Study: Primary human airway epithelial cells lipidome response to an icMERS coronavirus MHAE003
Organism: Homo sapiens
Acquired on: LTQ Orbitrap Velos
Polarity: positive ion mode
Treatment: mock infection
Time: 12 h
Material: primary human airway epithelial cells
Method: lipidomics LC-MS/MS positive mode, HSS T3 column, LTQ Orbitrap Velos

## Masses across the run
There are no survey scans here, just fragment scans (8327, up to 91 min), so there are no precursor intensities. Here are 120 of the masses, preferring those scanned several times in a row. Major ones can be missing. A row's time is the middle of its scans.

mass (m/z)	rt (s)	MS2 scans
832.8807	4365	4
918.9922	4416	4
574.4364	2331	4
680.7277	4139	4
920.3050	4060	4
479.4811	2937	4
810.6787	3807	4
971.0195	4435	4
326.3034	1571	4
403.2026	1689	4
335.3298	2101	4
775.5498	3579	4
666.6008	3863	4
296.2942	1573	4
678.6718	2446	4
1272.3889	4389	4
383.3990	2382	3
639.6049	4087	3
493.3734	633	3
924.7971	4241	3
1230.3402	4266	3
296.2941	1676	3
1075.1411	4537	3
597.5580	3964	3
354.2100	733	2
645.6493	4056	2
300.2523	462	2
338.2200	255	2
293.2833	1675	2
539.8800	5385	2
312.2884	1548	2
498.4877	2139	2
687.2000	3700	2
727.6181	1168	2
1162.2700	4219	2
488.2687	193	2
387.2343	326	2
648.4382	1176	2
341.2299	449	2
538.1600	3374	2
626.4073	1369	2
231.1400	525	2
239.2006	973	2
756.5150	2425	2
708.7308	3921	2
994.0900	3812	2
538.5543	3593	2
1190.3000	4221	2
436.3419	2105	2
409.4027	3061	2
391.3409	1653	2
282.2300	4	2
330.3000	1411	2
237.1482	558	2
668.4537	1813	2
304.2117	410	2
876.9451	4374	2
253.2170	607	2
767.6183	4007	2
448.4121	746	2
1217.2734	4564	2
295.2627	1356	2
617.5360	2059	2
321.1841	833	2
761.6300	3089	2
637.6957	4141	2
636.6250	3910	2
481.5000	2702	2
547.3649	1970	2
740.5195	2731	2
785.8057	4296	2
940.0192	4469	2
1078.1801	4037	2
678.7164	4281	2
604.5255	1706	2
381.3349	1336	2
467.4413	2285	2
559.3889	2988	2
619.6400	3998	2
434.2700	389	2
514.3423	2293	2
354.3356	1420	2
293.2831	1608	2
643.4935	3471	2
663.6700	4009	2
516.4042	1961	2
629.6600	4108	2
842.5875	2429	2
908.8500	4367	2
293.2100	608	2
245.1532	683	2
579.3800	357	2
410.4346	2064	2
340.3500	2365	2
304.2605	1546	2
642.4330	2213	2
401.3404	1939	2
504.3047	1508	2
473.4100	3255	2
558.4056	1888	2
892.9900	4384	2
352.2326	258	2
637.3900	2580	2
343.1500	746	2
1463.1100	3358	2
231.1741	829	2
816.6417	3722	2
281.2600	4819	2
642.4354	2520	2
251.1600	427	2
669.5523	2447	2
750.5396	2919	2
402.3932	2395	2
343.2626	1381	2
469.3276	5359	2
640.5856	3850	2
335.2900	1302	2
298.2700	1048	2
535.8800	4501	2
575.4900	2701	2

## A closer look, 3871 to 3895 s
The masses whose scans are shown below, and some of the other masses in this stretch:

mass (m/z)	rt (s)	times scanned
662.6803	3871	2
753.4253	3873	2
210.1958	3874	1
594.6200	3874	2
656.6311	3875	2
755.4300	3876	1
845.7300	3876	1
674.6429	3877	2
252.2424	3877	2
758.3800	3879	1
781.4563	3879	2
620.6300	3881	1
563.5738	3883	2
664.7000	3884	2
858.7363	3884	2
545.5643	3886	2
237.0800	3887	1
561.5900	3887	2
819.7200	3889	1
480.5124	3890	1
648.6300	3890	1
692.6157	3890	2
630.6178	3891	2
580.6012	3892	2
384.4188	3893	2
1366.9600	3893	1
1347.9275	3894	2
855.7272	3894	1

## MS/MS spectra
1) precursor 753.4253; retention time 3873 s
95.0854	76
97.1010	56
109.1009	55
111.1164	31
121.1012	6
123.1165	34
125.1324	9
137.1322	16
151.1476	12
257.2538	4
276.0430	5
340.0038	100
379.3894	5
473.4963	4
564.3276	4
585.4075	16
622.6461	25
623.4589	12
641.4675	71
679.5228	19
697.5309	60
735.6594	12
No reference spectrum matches. No formula scored well. Fragments with one fitting formula: 151.1476 C11H19+, 137.1322 C10H17+, 125.1324 C9H17+, 123.1165 C9H15+, 121.1012 C9H13+, 111.1164 C8H15+, 109.1009 C8H13+, 97.1010 C7H13+, 95.0854 C7H11+.

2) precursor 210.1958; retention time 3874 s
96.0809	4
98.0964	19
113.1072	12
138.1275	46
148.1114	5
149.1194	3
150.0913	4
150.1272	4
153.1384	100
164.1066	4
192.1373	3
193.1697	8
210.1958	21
Ion C12H24N3+, likely [M+H]+ of C12H23N3; structure open.
Annotated peaks: 96.0809 = C6H10N+; 98.0964 = C6H12N+; 113.1072 = C6H13N2+ loss of C6H11N; 138.1275 = C9H16N+ loss of C3H8N2; 150.1272 = C10H16N+ loss of C2H8N2; 153.1384 = C9H17N2+ loss of C3H7N; 193.1697 = C12H21N2+ loss of NH3; 210.1958 = precursor

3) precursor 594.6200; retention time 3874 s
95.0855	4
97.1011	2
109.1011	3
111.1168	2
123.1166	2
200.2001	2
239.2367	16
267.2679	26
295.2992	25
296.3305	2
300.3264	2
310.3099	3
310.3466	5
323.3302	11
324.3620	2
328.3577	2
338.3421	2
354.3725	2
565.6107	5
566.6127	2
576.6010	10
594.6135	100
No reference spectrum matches. Formula candidates: C39H80NO2+ 0.34. Fragments with one fitting formula: 123.1166 C9H15+, 111.1168 C8H15+, 109.1011 C8H13+, 97.1011 C7H13+, 95.0855 C7H11+.

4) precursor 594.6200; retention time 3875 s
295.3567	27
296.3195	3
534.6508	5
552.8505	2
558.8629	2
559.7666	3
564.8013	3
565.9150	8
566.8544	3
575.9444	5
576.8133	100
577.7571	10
Likely inorganic or metal-containing ion.

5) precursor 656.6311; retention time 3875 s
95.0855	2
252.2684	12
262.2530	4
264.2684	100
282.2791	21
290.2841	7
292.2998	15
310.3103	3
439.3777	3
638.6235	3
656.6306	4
Level 3: Cer 18:1;O2/26:2 | C44H83NO3 | [M+H-H2O]+.
Annotated peaks: 252.2684 = C17H34N+; 262.2530 = C18H32N+; 264.2684 = C18H34N+; 282.2791 = C18H36NO+; 290.2841 = C20H36N+; 292.2998 = C20H38N+; 656.6306 = precursor

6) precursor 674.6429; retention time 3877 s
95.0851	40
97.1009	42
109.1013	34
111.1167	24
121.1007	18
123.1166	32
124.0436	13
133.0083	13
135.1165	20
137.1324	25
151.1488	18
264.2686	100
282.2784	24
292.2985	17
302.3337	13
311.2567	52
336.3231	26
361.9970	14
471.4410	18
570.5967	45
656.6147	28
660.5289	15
[M+H]+ of Cer 18:1;O2/26:2, C44H83NO3 (rule-based lipid annotation).
Annotated peaks: 95.0851 = C7H11+; 97.1009 = C7H13+; 109.1013 = C8H13+; 111.1167 = C8H15+; 121.1007 = C9H13+; 123.1166 = C9H15+; 135.1165 = C10H15+; 137.1324 = C10H17+; 264.2686 = C18H34N+; 282.2784 = C18H36NO+; 292.2985 = C20H38N+; 311.2567 = C19H35O3+; 471.4410 = C32H57NO+•; 570.5967 = C40H76N+

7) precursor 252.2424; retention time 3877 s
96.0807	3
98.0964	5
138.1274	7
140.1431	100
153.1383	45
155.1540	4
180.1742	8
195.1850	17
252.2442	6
Ion C15H30N3+, likely [M+H]+ of C15H29N3; structure open.
Annotated peaks: 98.0964 = C6H12N+; 138.1274 = C9H16N+; 140.1431 = C9H18N+; 153.1383 = C9H17N2+ loss of C6H13N; 180.1742 = C12H22N+ loss of C3H8N2; 195.1850 = C12H23N2+ loss of C3H7N; 252.2442 = precursor

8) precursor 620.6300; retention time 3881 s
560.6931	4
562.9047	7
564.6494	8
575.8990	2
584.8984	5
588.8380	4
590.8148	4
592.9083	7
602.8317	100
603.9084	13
Likely inorganic or metal-containing ion.

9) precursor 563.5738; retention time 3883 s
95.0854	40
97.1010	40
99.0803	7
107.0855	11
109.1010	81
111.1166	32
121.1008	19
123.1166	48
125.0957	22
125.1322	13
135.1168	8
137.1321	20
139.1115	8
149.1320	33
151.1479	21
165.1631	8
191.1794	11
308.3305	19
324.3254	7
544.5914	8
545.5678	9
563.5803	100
Ion C38H75O2+, likely [M+H]+ of C38H74O2; structure open.
Annotated peaks: 95.0854 = C7H11+; 97.1010 = C7H13+; 99.0803 = C6H11O+; 107.0855 = C8H11+; 109.1010 = C8H13+; 111.1166 = C8H15+; 121.1008 = C9H13+; 123.1166 = C9H15+; 125.0957 = C8H13O+; 125.1322 = C9H17+; 135.1168 = C10H15+; 137.1321 = C10H17+; 139.1115 = C9H15O+; 149.1320 = C11H17+; 151.1479 = C11H19+; 165.1631 = C12H21+; 191.1794 = C14H23+; 545.5678 = C38H73O+ loss of H2O; 563.5803 = precursor

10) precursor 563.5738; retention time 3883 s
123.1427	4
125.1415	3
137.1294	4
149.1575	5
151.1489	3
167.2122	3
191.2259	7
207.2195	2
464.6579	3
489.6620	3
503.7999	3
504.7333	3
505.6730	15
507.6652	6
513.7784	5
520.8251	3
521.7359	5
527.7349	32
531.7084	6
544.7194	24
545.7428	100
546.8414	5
Likely inorganic or metal-containing ion.

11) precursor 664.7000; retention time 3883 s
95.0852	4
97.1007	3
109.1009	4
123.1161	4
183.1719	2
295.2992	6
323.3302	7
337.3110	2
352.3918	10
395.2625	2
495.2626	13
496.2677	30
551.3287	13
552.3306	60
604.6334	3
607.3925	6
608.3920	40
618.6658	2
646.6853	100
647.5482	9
Ion C44H90NO2+, likely [M+H]+ of C44H89NO2; structure open.

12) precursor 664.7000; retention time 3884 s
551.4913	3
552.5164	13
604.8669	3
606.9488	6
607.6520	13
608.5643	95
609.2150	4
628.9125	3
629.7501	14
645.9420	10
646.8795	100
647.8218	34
Likely inorganic or metal-containing ion.

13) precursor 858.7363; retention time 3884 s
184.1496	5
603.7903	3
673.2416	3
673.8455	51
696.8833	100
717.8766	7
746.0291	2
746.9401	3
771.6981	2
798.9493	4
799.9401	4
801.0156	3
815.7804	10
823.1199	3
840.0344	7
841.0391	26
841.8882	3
Best ion formula, uncertain: C50H100NO9+. Some main peaks are unassigned, so the spectrum may be mixed.

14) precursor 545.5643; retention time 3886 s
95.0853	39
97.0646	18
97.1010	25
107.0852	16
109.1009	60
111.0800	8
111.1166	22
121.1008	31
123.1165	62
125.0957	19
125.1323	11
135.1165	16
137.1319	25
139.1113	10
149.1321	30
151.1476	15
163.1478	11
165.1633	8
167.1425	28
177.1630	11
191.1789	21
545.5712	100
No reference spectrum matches. Formula candidates: C38H73O+ 0.79. If C38H73O+: peaks explained: 191.1789 C14H23+, 177.1630 C13H21+, 167.1425 C11H19O+, 165.1633 C12H21+, 163.1478 C12H19+, 151.1476 C11H19+, 149.1321 C11H17+, 139.1113 C9H15O+, 137.1319 C10H17+, 135.1165 C10H15+, 125.1323 C9H17+, 125.0957 C8H13O+, 123.1165 C9H15+, 121.1008 C9H13+, 111.1166 C8H15+, 111.0800 C7H11O+, 109.1009 C8H13+, 107.0852 C8H11+, 97.1010 C7H13+, 97.0646 C6H9O+, 95.0853 C7H11+.

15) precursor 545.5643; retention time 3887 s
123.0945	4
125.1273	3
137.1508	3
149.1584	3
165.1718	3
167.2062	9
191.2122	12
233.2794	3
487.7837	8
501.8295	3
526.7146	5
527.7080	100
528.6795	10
Best ion formula, uncertain: C38H73O+. This ion alone may not settle the call.

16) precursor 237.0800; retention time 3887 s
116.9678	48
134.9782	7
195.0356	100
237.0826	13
Likely inorganic or metal-containing ion.

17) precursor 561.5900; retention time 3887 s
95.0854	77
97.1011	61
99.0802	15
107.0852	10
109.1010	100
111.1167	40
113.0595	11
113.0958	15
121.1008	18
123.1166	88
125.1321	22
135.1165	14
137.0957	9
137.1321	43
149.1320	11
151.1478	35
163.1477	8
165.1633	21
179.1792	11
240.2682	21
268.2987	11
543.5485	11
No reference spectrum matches. No formula scored well. Fragments with one fitting formula: 165.1633 C12H21+, 163.1477 C12H19+, 151.1478 C11H19+, 149.1320 C11H17+, 137.1321 C10H17+, 135.1165 C10H15+, 125.1321 C9H17+, 123.1166 C9H15+, 121.1008 C9H13+, 111.1167 C8H15+, 109.1010 C8H13+, 107.0852 C8H11+, 97.1011 C7H13+, 95.0854 C7H11+.

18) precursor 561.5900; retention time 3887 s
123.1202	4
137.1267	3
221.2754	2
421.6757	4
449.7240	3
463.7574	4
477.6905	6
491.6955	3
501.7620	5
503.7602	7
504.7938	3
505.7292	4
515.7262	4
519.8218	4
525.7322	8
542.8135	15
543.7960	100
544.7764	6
Likely inorganic or metal-containing ion.

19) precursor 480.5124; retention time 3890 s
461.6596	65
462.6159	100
Best ion formula, uncertain: C32H66NO+. This scan alone may not settle the call.

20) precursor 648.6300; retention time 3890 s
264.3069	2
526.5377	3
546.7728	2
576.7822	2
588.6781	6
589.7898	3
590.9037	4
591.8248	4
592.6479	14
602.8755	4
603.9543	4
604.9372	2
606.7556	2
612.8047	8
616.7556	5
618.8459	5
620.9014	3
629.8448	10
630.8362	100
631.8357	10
Likely inorganic or metal-containing ion.

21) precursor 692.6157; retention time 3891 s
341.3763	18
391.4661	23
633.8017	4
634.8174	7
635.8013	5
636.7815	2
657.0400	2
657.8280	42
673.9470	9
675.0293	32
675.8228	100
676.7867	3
Likely inorganic or metal-containing ion.

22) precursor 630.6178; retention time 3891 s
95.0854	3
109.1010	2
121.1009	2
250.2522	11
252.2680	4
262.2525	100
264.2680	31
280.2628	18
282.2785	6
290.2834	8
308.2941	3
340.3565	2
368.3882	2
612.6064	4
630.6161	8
ceramide; Cer 42:2;O2; C42H81NO3; [M+H-H2O]+.
Annotated peaks: 250.2522 = C17H32N+; 262.2525 = C18H32N+; 264.2680 = C18H34N+; 280.2628 = C18H34NO+; 282.2785 = C18H36NO+; 290.2834 = C20H36N+; 612.6064 = C42H78NO+ loss of H2O; 630.6161 = precursor

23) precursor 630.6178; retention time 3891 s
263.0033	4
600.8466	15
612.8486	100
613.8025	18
Likely inorganic or metal-containing ion.

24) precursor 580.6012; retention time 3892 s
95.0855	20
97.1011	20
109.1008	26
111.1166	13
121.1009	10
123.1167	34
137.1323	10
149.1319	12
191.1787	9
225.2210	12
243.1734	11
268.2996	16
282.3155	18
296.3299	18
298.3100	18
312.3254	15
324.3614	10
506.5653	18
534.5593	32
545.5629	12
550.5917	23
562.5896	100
Ion C38H78NO2+, likely [M+H]+ of C38H77NO2; structure open.
Annotated peaks: 95.0855 = C7H11+; 97.1011 = C7H13+; 109.1008 = C8H13+; 111.1166 = C8H15+; 121.1009 = C9H13+; 123.1167 = C9H15+; 137.1323 = C10H17+; 149.1319 = C11H17+; 191.1787 = C14H23+; 225.2210 = C15H29O+; 268.2996 = C18H38N+; 282.3155 = C19H40N+; 296.3299 = C20H42N+; 298.3100 = C19H40NO+; 312.3254 = C20H42NO+; 324.3614 = C22H46N+; 506.5653 = C35H72N+ loss of C3H6O2; 534.5593 = C36H72NO+ loss of C2H6O; 545.5629 = C38H73O+ loss of H2O + NH3; 550.5917 = C37H76NO+ loss of CH2O; 562.5896 = C38H76NO+ loss of H2O

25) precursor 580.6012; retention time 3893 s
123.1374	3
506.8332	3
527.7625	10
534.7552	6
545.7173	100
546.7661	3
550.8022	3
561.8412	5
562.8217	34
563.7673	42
Best ion formula, uncertain: C38H78NO2+. This scan alone may not settle the call. Some main peaks are unassigned, so the spectrum may be mixed.

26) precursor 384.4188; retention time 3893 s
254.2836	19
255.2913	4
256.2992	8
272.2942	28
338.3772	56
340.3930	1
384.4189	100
Composition C25H54NO+; not identified further.
Annotated peaks: 254.2836 = C17H36N+; 256.2992 = C17H38N+; 272.2942 = C17H38NO+; 338.3772 = C23H48N+ loss of C2H6O; 384.4189 = precursor

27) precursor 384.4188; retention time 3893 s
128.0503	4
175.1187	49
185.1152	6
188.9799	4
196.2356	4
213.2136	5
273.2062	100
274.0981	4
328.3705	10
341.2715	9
Composition C25H54NO+; not identified further. This scan alone may not settle the call. Some main peaks are unassigned, so the spectrum may be mixed.

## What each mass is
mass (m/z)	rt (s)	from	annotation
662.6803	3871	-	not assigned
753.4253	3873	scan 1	not assigned
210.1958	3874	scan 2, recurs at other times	probably C12H23N3 [M+H]+ (perhaps background, or a peak's tail)
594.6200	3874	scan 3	not assigned
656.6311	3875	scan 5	Cer 18:1;O2/26:2, C44H83NO3 [M+H-H2O]+
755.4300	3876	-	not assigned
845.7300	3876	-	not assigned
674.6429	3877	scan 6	Cer 18:1;O2/26:2, C44H83NO3 [M+H]+
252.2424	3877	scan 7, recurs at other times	probably C15H29N3 [M+H]+ (perhaps background, or a peak's tail)
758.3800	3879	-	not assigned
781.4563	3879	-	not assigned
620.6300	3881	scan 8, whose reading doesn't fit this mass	not assigned
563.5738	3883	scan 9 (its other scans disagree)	probably C38H74O2 [M+H]+
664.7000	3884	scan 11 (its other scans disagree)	probably C44H89NO2 [M+H]+
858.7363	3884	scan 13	tentatively C50H100NO9+ (the spectrum may be mixed)
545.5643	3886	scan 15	tentatively C38H73O+
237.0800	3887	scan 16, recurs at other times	probably an inorganic or metal-containing ion (perhaps background, or a peak's tail)
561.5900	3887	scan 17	not assigned
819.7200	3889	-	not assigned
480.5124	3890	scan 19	tentatively C32H66NO+
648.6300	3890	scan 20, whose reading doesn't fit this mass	not assigned
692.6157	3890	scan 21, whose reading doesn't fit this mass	not assigned
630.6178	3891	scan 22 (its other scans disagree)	Cer 42:2;O2, C42H81NO3 [M+H-H2O]+
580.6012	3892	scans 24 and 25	probably C38H77NO2 [M+H]+
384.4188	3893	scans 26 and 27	C25H54NO+
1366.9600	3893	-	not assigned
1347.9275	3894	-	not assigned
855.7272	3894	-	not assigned